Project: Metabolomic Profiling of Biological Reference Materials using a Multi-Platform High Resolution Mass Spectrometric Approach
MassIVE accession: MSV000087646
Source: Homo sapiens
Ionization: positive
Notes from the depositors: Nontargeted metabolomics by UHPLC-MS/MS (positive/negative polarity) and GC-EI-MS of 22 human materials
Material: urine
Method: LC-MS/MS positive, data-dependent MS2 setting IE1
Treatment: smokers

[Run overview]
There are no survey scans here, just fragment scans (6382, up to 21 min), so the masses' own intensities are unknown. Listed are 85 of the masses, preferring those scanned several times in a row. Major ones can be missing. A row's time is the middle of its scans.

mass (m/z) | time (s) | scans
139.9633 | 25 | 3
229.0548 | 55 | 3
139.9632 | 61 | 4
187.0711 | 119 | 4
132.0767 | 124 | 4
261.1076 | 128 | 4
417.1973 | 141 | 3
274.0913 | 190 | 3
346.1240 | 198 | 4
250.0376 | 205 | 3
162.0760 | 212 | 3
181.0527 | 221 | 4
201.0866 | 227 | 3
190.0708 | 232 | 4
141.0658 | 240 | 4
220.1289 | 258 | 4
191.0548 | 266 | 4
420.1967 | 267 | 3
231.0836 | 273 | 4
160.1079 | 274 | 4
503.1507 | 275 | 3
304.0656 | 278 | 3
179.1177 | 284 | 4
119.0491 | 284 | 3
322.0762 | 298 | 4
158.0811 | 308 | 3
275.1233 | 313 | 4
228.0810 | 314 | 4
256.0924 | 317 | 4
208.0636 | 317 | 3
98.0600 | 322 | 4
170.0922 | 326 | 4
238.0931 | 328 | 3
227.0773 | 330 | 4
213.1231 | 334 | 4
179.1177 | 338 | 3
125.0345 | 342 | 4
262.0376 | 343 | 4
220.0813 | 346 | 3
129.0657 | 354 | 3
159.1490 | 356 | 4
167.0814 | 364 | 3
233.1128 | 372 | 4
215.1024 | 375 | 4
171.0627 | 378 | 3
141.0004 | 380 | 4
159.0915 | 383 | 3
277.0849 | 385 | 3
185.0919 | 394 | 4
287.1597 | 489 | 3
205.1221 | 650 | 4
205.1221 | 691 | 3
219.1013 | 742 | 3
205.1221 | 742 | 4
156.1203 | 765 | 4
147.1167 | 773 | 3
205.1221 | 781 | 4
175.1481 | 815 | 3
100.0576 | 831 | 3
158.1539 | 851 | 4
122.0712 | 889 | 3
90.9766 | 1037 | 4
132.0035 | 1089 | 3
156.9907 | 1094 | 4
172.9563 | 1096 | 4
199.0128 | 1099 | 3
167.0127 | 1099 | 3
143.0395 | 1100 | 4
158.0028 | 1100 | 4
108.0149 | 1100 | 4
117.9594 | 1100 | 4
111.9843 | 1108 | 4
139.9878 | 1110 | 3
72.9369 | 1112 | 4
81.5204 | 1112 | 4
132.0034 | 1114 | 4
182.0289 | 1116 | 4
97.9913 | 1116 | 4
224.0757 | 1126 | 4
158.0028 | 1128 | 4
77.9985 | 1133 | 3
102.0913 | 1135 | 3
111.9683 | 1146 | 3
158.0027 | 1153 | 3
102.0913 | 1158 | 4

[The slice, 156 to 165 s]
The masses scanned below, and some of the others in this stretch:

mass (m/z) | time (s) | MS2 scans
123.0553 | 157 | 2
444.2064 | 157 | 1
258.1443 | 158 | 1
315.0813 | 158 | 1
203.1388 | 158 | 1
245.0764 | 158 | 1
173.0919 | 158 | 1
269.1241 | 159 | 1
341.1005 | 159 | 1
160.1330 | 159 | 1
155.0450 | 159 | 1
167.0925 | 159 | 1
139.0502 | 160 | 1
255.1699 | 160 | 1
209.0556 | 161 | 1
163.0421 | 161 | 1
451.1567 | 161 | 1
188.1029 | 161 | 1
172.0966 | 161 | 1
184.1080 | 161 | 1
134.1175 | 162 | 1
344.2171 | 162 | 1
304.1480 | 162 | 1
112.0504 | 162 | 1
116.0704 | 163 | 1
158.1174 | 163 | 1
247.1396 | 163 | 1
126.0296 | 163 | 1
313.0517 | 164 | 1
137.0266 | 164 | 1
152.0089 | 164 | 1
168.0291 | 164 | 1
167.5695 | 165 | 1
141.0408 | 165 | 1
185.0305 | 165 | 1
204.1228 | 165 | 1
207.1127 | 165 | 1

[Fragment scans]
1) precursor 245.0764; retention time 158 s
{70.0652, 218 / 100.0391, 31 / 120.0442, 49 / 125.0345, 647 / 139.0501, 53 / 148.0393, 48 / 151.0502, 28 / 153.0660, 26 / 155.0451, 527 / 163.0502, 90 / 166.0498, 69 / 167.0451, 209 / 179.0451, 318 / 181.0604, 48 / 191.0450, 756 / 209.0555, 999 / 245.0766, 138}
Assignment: Putatively Pseudouridine (C9H12N2O6, [M+H]+): n1c(O)ncc(C2OC(CO)C(O)C2O)c1O.
Assigned peaks:
m/z 100.0391 C4H6NO2+
m/z 120.0442 C7H6NO+
m/z 125.0345 C5H5N2O2+
m/z 139.0501 C6H7N2O2+
m/z 148.0393 C8H6NO2+
m/z 151.0502 C7H7N2O2+
m/z 153.0660 C7H9N2O2+
m/z 155.0451 C6H7N2O3+
m/z 163.0502 C8H7N2O2+
m/z 166.0498 C8H8NO3+
m/z 167.0451 C7H7N2O3+
m/z 179.0451 C8H7N2O3+
m/z 181.0604 C8H9N2O3+
m/z 191.0450 C9H7N2O3+
m/z 209.0555 C9H9N2O4+
m/z 245.0766 C9H13N2O6+ precursor

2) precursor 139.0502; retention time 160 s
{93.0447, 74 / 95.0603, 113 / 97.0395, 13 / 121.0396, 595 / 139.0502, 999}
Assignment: Putatively Urocanic acid (C6H6N2O2, [M+H]+): O=C(O)C=Cc1c[nH]cn1. Compound class: Organoheterocyclic compounds / Azoles.
Assigned peaks:
m/z 93.0447 C5H5N2+
m/z 95.0603 C5H7N2+
m/z 97.0395 C4H5N2O+
m/z 121.0396 C6H5N2O+
m/z 139.0502 C6H7N2O2+ precursor

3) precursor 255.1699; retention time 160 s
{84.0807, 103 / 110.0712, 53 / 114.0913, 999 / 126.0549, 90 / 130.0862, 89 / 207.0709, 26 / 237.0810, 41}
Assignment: Ion formula probably C13H23N2O3+. This ion alone may not settle the call. Confidence 0.69.
Assigned peaks:
m/z 84.0807 C5H10N+
m/z 114.0913 C6H12NO+
m/z 126.0549 C6H8NO2+
m/z 130.0862 C6H12NO2+

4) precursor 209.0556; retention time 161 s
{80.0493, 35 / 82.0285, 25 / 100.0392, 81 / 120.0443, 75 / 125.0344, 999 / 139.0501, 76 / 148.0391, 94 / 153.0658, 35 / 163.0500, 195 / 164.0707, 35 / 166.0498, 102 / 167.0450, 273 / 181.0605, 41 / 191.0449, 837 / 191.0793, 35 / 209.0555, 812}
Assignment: Elutes with scan 1, and together they fit one molecule, C9H12N2O6, as [M+H]+ there and [M+H-2H2O]+ here. That would make the ion C9H9N2O4+.
Assigned peaks:
m/z 100.0392 C4H6NO2+
m/z 120.0443 C7H6NO+
m/z 125.0344 C5H5N2O2+
m/z 139.0501 C6H7N2O2+
m/z 148.0391 C8H6NO2+
m/z 163.0500 C8H7N2O2+
m/z 166.0498 C8H8NO3+
m/z 167.0450 C7H7N2O3+
m/z 181.0605 C8H9N2O3+
m/z 191.0449 C9H7N2O3+
m/z 209.0555 C9H9N2O4+ precursor

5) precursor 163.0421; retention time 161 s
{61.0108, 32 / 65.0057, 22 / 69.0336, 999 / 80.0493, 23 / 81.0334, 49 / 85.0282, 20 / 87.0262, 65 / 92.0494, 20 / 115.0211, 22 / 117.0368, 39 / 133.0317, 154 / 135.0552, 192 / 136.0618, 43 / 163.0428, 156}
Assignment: Ion formula probably C6H11O3S+. Confidence 0.82.
Assigned peaks:
m/z 69.0336 C4H5O+
m/z 81.0334 C5H5O+
m/z 87.0262 C4H7S+
m/z 133.0317 C5H9O2S+
m/z 163.0428 C6H11O3S+ precursor

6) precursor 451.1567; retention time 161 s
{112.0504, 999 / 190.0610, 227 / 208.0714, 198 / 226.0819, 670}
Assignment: Tentatively Ancitabine, N=c1ccn2c(n1)OC1C(O)C(CO)OC12 (C9H11N3O4, [2M+H]+). This ion alone may not settle the call. Confidence 0.56.
Assigned peaks:
m/z 112.0504 C4H6N3O+
m/z 190.0610 C9H8N3O2+
m/z 208.0714 C9H10N3O3+
m/z 226.0819 C9H12N3O4+

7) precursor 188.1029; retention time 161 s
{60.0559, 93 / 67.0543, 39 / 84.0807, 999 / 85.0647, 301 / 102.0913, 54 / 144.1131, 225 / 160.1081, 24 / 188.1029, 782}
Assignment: Likely formula C7H13N3O3 ([M+H]+, ion C7H14N3O3+). Confidence 0.85.
Ranked candidates for C7H13N3O3 [M+H]+:
6-(diaminomethylideneamino)-2-oxohexanoic acid, NC(N)=NCCCCC(=O)C(=O)O (0.37)
5-guanidino-3-methyl-2-oxopentanoic acid, CC(CCNC(=N)N)C(=O)C(=O)O (0.10)
not listed (0.53)
Assigned peaks:
m/z 84.0807 C5H10N+
m/z 85.0647 C5H9O+
m/z 102.0913 C5H12NO+
m/z 144.1131 C6H14N3O+
m/z 188.1029 C7H14N3O3+ precursor

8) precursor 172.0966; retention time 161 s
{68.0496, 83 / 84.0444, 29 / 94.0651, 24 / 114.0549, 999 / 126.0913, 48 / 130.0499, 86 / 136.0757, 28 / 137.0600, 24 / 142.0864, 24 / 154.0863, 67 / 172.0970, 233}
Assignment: The ion is C8H14NO3+. Confidence 1.00. Class: Carboxylic acids and derivatives.
Assigned peaks:
m/z 68.0496 C4H6N+
m/z 114.0549 C5H8NO2+
m/z 126.0913 C7H12NO+
m/z 130.0499 C5H8NO3+
m/z 154.0863 C8H12NO2+
m/z 172.0970 C8H14NO3+ precursor

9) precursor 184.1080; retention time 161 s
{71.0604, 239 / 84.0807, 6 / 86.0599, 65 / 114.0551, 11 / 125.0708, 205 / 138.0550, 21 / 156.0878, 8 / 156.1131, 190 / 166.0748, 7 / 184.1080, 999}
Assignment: Likely formula C8H13N3O2 ([M+H]+, ion C8H14N3O2+). Confidence 0.73.
Assigned peaks:
m/z 71.0604 C3H7N2+
m/z 86.0599 C4H8NO+
m/z 114.0551 C5H8NO2+
m/z 125.0708 C6H9N2O+
m/z 138.0550 C7H8NO2+
m/z 156.1131 C7H14N3O+
m/z 184.1080 C8H14N3O2+ precursor

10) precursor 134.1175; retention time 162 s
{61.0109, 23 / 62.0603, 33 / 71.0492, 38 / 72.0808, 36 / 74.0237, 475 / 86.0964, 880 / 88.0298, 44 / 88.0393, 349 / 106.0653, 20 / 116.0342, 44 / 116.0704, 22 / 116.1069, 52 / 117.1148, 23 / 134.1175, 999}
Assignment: Likely formula C6H15NO2 ([M+H]+, ion C6H16NO2+). A better scan would help confirm this. Confidence 0.77.
Assigned peaks:
m/z 71.0492 C4H7O+
m/z 72.0808 C4H10N+
m/z 86.0964 C5H12N+
m/z 116.1069 C6H14NO+
m/z 134.1175 C6H16NO2+ precursor

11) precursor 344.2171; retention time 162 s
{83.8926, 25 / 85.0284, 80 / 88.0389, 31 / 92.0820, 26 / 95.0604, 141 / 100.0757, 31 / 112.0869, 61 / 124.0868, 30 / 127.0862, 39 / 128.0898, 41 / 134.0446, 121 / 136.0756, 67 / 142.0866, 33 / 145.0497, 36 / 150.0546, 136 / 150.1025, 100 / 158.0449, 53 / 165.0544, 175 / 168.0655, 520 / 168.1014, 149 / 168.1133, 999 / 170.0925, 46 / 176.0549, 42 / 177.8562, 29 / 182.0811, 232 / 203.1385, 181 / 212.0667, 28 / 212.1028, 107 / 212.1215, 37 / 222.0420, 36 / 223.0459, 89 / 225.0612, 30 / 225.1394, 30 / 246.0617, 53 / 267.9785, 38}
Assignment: By mass alone: 168.1133 C8H14N3O+, 168.0655 C8H10NO3+, 158.0449 C6H8NO4+, 150.1025 C8H12N3+, 136.0756 C8H10NO+, 112.0869 C5H10N3+, 95.0604 C5H7N2+, 85.0284 C4H5O2+.

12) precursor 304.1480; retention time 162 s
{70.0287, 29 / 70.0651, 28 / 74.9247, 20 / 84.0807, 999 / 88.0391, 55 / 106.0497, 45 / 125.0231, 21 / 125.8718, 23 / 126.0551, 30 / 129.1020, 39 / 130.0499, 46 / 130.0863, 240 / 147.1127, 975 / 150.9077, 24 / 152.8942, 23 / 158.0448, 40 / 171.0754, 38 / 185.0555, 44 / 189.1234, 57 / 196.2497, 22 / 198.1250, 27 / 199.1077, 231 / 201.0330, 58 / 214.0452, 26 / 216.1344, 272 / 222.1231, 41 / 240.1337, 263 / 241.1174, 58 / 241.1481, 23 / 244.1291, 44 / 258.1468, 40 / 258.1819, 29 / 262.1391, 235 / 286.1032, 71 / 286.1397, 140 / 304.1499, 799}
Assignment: By mass alone: 147.1127 C6H15N2O2+, 130.0863 C6H12NO2+, 88.0391 C3H6NO2+, 84.0807 C5H10N+. Commonly read as 84.0807 (lysine or pipecolate immonium), though other structures fit.

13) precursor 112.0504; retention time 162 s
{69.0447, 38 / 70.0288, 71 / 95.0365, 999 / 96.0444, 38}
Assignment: Likely formula C4H5N3O ([M+H]+, ion C4H6N3O+).

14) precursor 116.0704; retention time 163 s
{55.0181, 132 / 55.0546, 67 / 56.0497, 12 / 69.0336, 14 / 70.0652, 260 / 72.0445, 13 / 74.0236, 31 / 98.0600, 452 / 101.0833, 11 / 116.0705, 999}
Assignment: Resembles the [M+H]+ spectrum of 5-aminolevulinic acid (NCC(=O)CCC(=O)O, m/z 132.0655); the precursor differs by -O. Formula C5H9NO2, [M+H]+. Probably one oxygen fewer (a deoxy form); the site is not known. Treat the relationship as a lead only.
Assigned peaks:
m/z 55.0181 C3H3O+
m/z 55.0546 C4H7+
m/z 56.0497 C3H6N+
m/z 69.0336 C4H5O+
m/z 70.0652 C4H8N+
m/z 72.0445 C3H6NO+
m/z 98.0600 C5H8NO+
m/z 116.0705 C5H10NO2+ precursor

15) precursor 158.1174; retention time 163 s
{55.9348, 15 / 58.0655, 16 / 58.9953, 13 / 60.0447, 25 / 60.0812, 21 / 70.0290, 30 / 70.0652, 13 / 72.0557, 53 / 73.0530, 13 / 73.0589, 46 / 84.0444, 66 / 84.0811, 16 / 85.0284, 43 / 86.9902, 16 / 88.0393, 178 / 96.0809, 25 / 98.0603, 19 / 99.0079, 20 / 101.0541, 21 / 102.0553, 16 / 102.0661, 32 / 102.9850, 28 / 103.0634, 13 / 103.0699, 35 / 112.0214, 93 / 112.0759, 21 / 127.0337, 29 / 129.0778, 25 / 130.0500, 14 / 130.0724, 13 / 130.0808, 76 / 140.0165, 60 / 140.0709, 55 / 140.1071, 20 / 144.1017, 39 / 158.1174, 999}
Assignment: The ion is C8H16NO2+.

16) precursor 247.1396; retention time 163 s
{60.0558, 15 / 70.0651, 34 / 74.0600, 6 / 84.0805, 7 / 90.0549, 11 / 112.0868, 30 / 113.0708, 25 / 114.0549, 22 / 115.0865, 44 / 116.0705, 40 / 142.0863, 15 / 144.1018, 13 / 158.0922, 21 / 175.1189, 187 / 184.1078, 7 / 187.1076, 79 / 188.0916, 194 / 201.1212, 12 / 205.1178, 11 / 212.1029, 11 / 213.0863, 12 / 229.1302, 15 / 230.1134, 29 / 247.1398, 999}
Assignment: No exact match. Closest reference: a known compound, CCC(=O)NC(CCCN=C(N)N)C(=O)O ([M+H]+ 231.1452), shifted by +15.9949 (+O). So [M+H]+ of C9H18N4O4. Suggests an extra oxygen (hydroxylated or oxidized form). Treat the relationship as a lead only.
Assigned peaks:
m/z 70.0651 C4H8N+
m/z 74.0600 C3H8NO+
m/z 90.0549 C3H8NO2+
m/z 112.0868 C5H10N3+
m/z 113.0708 C5H9N2O+
m/z 115.0865 C5H11N2O+
m/z 116.0705 C5H10NO2+
m/z 142.0863 C7H12NO2+
m/z 144.1018 C7H14NO2+
m/z 158.0922 C6H12N3O2+
m/z 175.1189 C6H15N4O2+
m/z 184.1078 C8H14N3O2+
m/z 187.1076 C8H15N2O3+
m/z 188.0916 C8H14NO4+
m/z 205.1178 C8H17N2O4+
m/z 212.1029 C9H14N3O3+
m/z 229.1302 C9H17N4O3+
m/z 230.1134 C9H16N3O4+
m/z 247.1398 C9H19N4O4+ precursor

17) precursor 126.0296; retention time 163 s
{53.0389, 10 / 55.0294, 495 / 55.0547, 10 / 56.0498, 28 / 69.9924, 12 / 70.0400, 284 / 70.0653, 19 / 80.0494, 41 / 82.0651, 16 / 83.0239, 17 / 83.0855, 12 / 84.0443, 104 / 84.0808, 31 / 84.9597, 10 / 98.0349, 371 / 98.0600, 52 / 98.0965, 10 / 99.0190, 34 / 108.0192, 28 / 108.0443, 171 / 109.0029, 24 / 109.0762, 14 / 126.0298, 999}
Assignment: Likely formula C4H3N3O2 ([M+H]+, ion C4H4N3O2+). Confidence 0.98.
Ranked candidates for C4H3N3O2 [M+H]+:
5-iminopyrimidine-2,4-dione, N=C1C=NC(=O)NC1=O (0.11)
NC1=NC(=O)C(=O)N=C1 (in silico) (0.04)
O=c1[nH]c2conc2[nH]1 (in silico) (0.03)
4,6-dihydroimidazo[4,5-d][1,3]oxazol-5-one, O=c1[nH]c2ncoc2[nH]1 (0.03)
not listed (0.79)
Assigned peaks:
m/z 55.0294 C2H3N2+
m/z 98.0349 C3H4N3O+
m/z 99.0190 C3H3N2O2+
m/z 108.0192 C4H2N3O+
m/z 109.0029 C4HN2O2+
m/z 126.0298 C4H4N3O2+ precursor

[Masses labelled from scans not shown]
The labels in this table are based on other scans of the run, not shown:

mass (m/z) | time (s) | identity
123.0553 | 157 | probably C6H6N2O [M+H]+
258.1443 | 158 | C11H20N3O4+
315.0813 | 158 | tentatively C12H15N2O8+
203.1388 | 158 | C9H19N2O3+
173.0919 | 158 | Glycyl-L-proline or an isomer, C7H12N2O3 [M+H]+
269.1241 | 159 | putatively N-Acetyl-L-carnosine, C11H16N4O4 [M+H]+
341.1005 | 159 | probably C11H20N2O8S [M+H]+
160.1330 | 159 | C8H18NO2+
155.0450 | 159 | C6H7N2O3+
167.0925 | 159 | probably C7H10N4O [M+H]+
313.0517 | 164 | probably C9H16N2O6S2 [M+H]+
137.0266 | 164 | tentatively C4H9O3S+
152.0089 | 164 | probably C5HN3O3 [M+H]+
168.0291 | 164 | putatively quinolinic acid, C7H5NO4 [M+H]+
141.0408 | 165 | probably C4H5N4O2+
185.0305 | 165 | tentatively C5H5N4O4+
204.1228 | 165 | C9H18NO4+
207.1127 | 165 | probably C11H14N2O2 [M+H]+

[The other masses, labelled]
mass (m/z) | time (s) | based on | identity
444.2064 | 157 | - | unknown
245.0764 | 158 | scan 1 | putatively Pseudouridine, C9H12N2O6 [M+H]+
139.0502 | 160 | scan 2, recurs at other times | putatively Urocanic acid, C6H6N2O2 [M+H]+ (perhaps background, or a peak's tail)
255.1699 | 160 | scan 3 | tentatively C13H23N2O3+
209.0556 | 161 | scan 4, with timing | probably [M+H-2H2O]+ of the molecule that gives 245.0764 (putatively Pseudouridine)
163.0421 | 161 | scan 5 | tentatively C6H11O3S+
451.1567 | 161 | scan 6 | tentatively Ancitabine, C9H11N3O4 [2M+H]+
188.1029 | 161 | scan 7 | probably C7H13N3O3 [M+H]+
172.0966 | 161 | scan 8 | C8H14NO3+
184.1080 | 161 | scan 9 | probably C8H13N3O2 [M+H]+
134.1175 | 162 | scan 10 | probably C6H15NO2 [M+H]+
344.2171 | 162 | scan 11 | unknown
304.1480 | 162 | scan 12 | unknown
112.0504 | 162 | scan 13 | probably C4H5N3O [M+H]+
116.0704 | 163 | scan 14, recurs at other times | probably C5H9NO2 [M+H]+ (perhaps background, or a peak's tail)
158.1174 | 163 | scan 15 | probably C8H16NO2+
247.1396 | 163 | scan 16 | probably C9H18N4O4 [M+H]+
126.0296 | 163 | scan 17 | probably C4H3N3O2 [M+H]+
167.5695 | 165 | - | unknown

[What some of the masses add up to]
- At 158 s, 2 masses probably come from one molecule, putatively Pseudouridine (C9H12N2O6): 245.0764 [M+H]+ and 209.0556 [M+H-2H2O]+.